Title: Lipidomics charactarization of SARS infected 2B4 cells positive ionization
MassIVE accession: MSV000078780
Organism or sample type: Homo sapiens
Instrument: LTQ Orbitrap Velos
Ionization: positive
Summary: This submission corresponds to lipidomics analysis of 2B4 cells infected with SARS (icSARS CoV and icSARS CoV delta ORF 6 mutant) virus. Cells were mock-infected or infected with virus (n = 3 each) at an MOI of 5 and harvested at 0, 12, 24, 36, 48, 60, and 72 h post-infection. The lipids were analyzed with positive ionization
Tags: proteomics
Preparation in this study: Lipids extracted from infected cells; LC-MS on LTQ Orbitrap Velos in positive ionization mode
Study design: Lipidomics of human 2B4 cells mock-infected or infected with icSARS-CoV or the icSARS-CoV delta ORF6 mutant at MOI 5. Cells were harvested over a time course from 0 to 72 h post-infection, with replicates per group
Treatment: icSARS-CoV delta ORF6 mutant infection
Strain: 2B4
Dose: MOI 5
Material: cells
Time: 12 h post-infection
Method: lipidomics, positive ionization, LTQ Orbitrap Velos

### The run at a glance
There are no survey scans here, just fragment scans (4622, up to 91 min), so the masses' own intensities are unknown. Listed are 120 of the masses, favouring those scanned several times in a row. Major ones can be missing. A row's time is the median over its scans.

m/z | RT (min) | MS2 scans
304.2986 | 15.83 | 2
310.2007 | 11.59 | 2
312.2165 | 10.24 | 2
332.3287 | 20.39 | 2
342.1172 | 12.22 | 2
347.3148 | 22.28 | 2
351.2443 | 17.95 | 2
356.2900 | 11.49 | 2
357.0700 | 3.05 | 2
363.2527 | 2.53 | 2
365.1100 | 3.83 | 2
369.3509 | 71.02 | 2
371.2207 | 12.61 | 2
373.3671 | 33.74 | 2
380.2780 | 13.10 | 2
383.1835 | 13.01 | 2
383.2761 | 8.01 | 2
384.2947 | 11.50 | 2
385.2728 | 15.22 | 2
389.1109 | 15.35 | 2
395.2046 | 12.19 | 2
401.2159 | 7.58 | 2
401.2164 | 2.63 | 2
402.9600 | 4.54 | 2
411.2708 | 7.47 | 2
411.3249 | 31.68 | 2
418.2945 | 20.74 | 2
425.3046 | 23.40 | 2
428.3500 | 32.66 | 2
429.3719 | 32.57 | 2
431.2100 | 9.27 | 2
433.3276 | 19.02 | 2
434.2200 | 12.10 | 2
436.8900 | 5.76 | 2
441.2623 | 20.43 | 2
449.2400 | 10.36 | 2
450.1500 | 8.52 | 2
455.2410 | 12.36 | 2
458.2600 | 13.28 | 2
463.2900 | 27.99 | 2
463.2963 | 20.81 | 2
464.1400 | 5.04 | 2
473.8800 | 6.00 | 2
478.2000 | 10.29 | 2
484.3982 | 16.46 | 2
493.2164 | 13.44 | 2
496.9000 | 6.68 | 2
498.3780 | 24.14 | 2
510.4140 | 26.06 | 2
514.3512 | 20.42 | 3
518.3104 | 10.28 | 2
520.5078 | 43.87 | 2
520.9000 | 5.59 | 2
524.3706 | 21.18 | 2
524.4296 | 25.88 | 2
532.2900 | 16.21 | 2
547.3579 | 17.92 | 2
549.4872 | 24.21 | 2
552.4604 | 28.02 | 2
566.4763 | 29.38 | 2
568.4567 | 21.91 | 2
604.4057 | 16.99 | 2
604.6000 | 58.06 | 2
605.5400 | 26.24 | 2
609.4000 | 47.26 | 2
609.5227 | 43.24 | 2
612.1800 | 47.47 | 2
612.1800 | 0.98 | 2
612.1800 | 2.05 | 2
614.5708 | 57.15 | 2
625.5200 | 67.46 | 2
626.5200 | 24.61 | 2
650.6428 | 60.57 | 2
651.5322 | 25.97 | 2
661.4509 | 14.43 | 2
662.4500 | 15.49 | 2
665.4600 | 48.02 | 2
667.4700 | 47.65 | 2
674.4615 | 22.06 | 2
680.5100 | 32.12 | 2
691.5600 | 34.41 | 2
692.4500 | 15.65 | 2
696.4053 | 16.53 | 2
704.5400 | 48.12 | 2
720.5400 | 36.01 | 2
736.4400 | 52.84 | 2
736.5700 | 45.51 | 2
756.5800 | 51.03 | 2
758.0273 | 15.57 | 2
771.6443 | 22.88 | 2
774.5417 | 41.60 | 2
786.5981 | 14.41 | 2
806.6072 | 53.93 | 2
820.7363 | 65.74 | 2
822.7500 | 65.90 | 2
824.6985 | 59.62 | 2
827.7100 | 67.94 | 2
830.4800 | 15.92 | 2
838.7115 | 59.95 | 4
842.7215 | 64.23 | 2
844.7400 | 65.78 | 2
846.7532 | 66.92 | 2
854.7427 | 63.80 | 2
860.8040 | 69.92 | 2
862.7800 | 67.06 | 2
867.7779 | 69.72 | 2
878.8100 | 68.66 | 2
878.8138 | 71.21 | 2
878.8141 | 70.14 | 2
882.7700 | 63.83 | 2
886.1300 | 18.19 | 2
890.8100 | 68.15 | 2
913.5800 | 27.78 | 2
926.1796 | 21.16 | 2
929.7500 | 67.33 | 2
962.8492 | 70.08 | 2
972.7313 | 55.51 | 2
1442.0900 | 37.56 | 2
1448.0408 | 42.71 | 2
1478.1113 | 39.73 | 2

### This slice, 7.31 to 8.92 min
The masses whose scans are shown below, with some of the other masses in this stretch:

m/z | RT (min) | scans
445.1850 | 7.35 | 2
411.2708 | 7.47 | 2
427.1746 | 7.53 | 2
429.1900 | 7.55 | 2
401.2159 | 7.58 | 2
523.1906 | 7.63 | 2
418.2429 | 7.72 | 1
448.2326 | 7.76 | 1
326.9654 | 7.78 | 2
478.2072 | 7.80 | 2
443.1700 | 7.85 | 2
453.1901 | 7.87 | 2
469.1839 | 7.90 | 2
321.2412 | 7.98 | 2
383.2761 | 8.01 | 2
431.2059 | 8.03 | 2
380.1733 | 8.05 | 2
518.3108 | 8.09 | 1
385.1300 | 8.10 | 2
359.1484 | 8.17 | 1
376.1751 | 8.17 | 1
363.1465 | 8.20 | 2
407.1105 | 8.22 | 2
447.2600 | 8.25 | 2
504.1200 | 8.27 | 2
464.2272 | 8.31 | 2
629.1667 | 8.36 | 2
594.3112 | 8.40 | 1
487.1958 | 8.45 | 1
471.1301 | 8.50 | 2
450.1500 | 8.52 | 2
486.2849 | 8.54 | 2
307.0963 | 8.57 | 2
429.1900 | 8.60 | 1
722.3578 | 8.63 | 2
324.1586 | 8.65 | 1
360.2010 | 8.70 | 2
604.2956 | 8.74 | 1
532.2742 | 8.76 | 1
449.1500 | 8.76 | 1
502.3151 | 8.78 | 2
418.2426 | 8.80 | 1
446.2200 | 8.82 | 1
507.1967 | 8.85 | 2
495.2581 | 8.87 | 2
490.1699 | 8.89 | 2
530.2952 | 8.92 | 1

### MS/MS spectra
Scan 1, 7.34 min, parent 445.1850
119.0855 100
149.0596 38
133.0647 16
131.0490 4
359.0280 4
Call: Ion C24H29O8+, likely [M+H]+ of C24H28O8; structure open. Estimated probability 0.91.
Assigned peaks: 119.0855 C9H11+; 131.0490 C9H7O+; 133.0647 C9H9O+; 149.0596 C9H9O2+

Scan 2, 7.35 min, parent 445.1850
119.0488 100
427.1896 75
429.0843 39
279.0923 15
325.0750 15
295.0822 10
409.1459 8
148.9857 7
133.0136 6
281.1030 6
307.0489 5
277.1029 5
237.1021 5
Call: The ion is C24H29O8+. A better scan would help confirm this. Much of the strong signal is not assigned to this ion.

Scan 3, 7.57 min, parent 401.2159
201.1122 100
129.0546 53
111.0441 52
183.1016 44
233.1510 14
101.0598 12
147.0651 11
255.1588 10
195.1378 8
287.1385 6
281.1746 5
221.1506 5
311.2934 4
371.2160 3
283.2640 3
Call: The ion is C20H33O8+. Estimated probability 1.00. Class: Carboxylic acids and derivatives.
Assigned peaks: 101.0598 C5H9O2+; 111.0441 C6H7O2+; 129.0546 C6H9O3+; 147.0651 C6H11O4+; 183.1016 C10H15O3+; 195.1378 C12H19O2+; 201.1122 C10H17O4+; 255.1588 C14H23O4+; 281.1746 C16H25O4+

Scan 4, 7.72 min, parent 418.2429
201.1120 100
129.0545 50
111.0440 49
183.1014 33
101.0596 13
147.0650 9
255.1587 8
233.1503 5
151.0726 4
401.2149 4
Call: The ion is C20H36NO8+. Estimated probability 1.00.
Assigned peaks: 101.0596 C5H9O2+; 111.0440 C6H7O2+; 129.0545 C6H9O3+; 147.0650 C6H11O4+; 183.1014 C10H15O3+; 201.1120 C10H17O4+; 255.1587 C14H23O4+

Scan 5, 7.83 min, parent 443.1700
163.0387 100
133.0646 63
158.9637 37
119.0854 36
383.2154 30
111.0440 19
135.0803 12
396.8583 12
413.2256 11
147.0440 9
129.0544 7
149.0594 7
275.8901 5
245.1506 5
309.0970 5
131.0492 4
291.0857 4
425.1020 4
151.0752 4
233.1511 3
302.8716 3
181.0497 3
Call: Low-mass fragments fit 135.0803 C9H11O+, 129.0544 C6H9O3+, 119.0854 C9H11+, 111.0440 C6H7O2+.

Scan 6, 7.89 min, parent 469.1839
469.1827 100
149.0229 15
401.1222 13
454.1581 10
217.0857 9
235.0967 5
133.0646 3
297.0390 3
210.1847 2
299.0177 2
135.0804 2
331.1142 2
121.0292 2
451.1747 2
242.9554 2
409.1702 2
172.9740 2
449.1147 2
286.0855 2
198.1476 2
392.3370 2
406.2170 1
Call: Ion formula probably C26H29O8+. Estimated probability 0.53.
Assigned peaks: 121.0292 C7H5O2+; 133.0646 C9H9O+; 135.0804 C9H11O+; 149.0229 C8H5O3+; 217.0857 C13H13O3+; 235.0967 C13H15O4+; 297.0390 C16H9O6+; 401.1222 C21H21O8+; 451.1747 C26H27O7+; 469.1827 C26H29O8+ (precursor)

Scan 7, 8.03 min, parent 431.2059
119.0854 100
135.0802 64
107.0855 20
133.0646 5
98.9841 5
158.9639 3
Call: The ion is C24H31O7+. Estimated probability 0.98.
Assigned peaks: 107.0855 C8H11+; 119.0854 C9H11+; 133.0646 C9H9O+; 135.0802 C9H11O+

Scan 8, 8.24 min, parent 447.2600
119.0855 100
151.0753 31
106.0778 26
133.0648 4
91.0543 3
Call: Low-mass fragments fit 119.0855 C9H11+. Tentative formulas, best first: C22H39O9+, score 0.10.

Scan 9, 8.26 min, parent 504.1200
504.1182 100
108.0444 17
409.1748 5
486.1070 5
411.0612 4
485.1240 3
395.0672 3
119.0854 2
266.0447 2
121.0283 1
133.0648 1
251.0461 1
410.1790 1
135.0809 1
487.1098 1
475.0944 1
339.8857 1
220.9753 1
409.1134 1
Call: Low-mass fragments fit 119.0854 C9H11+, 108.0444 C6H6NO+.

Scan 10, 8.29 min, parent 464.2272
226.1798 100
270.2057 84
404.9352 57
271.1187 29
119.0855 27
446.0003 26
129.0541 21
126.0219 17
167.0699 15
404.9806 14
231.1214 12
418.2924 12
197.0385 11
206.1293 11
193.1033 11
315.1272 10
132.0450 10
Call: Ion formula probably C24H34NO8+. A better scan would help confirm this. Estimated probability 0.71.
Assigned peaks: 119.0855 C9H11+; 129.0541 C6H9O3+; 167.0699 C9H11O3+; 206.1293 C13H18O2+•; 226.1798 C13H24NO2+; 231.1214 C11H19O5+; 270.2057 C15H28NO3+; 271.1187 C16H17NO3+•

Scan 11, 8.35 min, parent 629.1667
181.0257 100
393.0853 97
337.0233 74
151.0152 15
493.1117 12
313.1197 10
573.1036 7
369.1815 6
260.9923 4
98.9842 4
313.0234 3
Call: Tentative formulas, best first: C20H38O20P+, score 0.69; C25H34NaO17+, score 0.28. If right, neutral C20H37O20P, [M+H]+. If C20H38O20P+: peaks explained: 573.1036 C16H30O20P+, 493.1117 C19H26O13P+, 393.0853 C11H21O15+, 313.1197 C15H22O5P+, 181.0257 C5H10O5P+, 151.0152 C4H8O4P+, 98.9842 H4O4P+.

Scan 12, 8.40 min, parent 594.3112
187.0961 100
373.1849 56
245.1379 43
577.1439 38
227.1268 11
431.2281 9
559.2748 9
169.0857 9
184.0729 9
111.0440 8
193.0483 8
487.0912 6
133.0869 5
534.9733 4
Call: Ion C27H48NO13+, likely [M+NH4]+ of C27H44O13; structure open. Estimated probability 0.98. Class: Carboxylic acids and derivatives.
Assigned peaks: 111.0440 C6H7O2+; 169.0857 C9H13O3+; 187.0961 C9H15O4+; 227.1268 C12H19O4+; 245.1379 C12H21O5+; 373.1849 C18H29O8+; 431.2281 C21H35O9+; 559.2748 C27H43O12+

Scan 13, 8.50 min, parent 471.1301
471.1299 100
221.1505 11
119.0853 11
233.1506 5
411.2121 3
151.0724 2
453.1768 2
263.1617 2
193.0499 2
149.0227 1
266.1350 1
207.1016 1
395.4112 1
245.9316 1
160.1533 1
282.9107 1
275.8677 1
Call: Low-mass fragments fit 119.0853 C9H11+. Tentative formulas, best first: C15H28NaO15+, score 0.13.

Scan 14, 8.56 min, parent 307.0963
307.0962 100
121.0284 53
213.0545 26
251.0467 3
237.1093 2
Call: Ion C19H15O4+, likely [M+H]+ of C19H14O4; structure open. Estimated probability 0.92. Class: Benzene and substituted derivatives.
Assigned peaks: 121.0284 C7H5O2+; 213.0545 C13H9O3+; 307.0962 C19H15O4+ (precursor)
Candidates for C19H14O4 [M+H]+, with the chance of each: O=C(c1ccc(O)cc1)c1ccc(O)cc1-c1ccc(O)cc1: 16%; [4-(4-hydroxyphenoxy)phenyl]-(4-hydroxyphenyl)methanone, O=C(c1ccc(O)cc1)c1ccc(Oc2ccc(O)cc2)cc1: 4%; none of these: 80%

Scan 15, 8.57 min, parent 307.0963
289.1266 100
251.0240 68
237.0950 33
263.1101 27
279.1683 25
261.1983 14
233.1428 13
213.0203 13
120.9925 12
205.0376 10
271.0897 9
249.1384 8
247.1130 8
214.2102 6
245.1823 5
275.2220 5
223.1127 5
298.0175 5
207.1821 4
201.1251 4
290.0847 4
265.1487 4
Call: The ion is C19H15O4+. A better scan would help confirm this. Much of the strong signal is not assigned to this ion.

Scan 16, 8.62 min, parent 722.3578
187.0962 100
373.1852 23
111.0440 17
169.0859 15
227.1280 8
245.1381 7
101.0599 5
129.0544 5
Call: Ion C33H56NO16+, likely [M+NH4]+ of C33H52O16; structure open. Estimated probability 0.82. Class: Carboxylic acids and derivatives.
Assigned peaks: 101.0599 C5H9O2+; 111.0440 C6H7O2+; 129.0544 C6H9O3+; 169.0859 C9H13O3+; 187.0962 C9H15O4+; 227.1280 C12H19O4+; 245.1381 C12H21O5+; 373.1852 C18H29O8+

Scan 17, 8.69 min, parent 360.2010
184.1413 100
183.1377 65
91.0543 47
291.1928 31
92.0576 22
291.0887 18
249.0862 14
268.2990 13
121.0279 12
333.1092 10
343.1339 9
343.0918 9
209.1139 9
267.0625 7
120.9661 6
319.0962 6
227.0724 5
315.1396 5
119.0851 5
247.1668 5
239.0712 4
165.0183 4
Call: Low-mass fragments fit 119.0851 C9H11+, 91.0543 C7H7+. Often a marker: 91.0543 (benzyl or tropylium); isomers are possible.

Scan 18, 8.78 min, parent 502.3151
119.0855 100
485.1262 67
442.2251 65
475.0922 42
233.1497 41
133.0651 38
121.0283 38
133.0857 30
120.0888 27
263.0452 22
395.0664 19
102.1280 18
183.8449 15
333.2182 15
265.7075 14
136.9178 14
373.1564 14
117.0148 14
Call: Low-mass fragments fit 133.0857 C6H13O3+, 119.0855 C9H11+, 102.1280 C6H16N+. Often a marker: 133.0857 (polyethylene glycol unit); isomers are possible.

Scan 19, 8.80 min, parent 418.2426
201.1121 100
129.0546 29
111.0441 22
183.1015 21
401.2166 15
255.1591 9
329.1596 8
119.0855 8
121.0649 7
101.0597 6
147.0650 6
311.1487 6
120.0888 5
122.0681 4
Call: The ion is C20H36NO8+. Estimated probability 1.00.
Assigned peaks: 101.0597 C5H9O2+; 111.0441 C6H7O2+; 119.0855 C9H11+; 121.0649 C8H9O+; 129.0546 C6H9O3+; 147.0650 C6H11O4+; 183.1015 C10H15O3+; 201.1121 C10H17O4+; 255.1591 C14H23O4+; 329.1596 C16H25O7+; 401.2166 C20H33O8+

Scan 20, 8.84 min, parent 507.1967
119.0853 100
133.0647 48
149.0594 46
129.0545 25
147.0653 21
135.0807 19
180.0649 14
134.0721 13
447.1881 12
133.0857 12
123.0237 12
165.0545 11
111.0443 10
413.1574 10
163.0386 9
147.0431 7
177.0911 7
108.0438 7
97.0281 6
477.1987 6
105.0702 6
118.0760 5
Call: Low-mass fragments fit 135.0807 C9H11O+, 133.0857 C6H13O3+, 129.0545 C6H9O3+, 119.0853 C9H11+, 111.0443 C6H7O2+, 105.0702 C8H9+, 97.0281 C5H5O2+. Tentative formulas, best first: C24H31N2O10+, score 0.35.

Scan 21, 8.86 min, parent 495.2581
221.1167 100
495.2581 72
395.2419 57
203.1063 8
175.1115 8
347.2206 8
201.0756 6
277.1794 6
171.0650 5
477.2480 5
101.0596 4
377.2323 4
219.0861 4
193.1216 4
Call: The ion is best explained as C26H39O9+.
Assigned peaks: 101.0596 C5H9O2+; 171.0650 C8H11O4+; 175.1115 C12H15O+; 201.0756 C9H13O5+; 203.1063 C13H15O2+; 221.1167 C13H17O3+; 277.1794 C17H25O3+; 347.2206 C21H31O4+; 395.2419 C22H35O6+; 477.2480 C26H37O8+; 495.2581 C26H39O9+ (precursor)

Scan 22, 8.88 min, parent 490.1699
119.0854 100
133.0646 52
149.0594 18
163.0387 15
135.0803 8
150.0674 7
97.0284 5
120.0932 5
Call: Formula only (level 4): ion C24H28NO10+; adduct uncertain.
Assigned peaks: 97.0284 C5H5O2+; 119.0854 C9H11+; 133.0646 C9H9O+; 135.0803 C9H11O+; 149.0594 C9H9O2+; 163.0387 C9H7O3+

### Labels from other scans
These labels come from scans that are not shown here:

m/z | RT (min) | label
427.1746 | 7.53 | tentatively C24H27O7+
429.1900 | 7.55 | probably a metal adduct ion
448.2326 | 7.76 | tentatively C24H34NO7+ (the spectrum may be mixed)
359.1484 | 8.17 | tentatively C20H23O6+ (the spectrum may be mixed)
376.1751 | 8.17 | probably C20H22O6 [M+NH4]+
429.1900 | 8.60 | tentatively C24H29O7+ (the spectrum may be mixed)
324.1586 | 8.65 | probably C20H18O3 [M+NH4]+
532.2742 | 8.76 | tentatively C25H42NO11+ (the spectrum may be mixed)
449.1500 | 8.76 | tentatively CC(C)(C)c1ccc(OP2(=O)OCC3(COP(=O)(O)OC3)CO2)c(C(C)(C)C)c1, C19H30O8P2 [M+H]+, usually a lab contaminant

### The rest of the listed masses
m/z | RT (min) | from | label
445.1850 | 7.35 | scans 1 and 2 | probably C24H28O8 [M+H]+
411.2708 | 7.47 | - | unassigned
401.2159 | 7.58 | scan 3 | C20H33O8+
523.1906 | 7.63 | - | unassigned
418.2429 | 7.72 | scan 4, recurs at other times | C20H36NO8+ (perhaps background, or a peak's tail)
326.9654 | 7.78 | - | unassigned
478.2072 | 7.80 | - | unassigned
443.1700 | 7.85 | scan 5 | unassigned
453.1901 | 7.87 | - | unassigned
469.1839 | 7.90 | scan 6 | tentatively C26H29O8+
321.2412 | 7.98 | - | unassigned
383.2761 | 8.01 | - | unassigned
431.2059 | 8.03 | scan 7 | C24H31O7+
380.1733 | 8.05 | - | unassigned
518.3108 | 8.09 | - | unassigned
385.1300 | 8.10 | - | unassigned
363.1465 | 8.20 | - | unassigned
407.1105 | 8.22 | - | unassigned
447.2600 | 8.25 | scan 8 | unassigned
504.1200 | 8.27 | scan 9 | unassigned
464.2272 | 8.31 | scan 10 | tentatively C24H34NO8+
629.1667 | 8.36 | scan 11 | unassigned
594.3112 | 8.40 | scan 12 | probably C27H44O13 [M+NH4]+
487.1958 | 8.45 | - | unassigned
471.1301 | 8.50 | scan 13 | unassigned
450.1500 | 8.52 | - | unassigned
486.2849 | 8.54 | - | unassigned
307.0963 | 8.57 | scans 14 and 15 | probably C19H14O4 [M+H]+
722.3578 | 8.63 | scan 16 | probably C33H52O16 [M+NH4]+
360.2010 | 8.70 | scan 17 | unassigned
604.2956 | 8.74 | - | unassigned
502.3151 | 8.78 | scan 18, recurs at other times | unassigned (perhaps background, or a peak's tail)
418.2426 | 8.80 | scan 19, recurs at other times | C20H36NO8+ (perhaps background, or a peak's tail)
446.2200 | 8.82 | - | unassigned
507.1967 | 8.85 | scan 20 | unassigned
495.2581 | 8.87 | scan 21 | C26H39O9+
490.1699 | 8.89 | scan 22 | C24H28NO10+
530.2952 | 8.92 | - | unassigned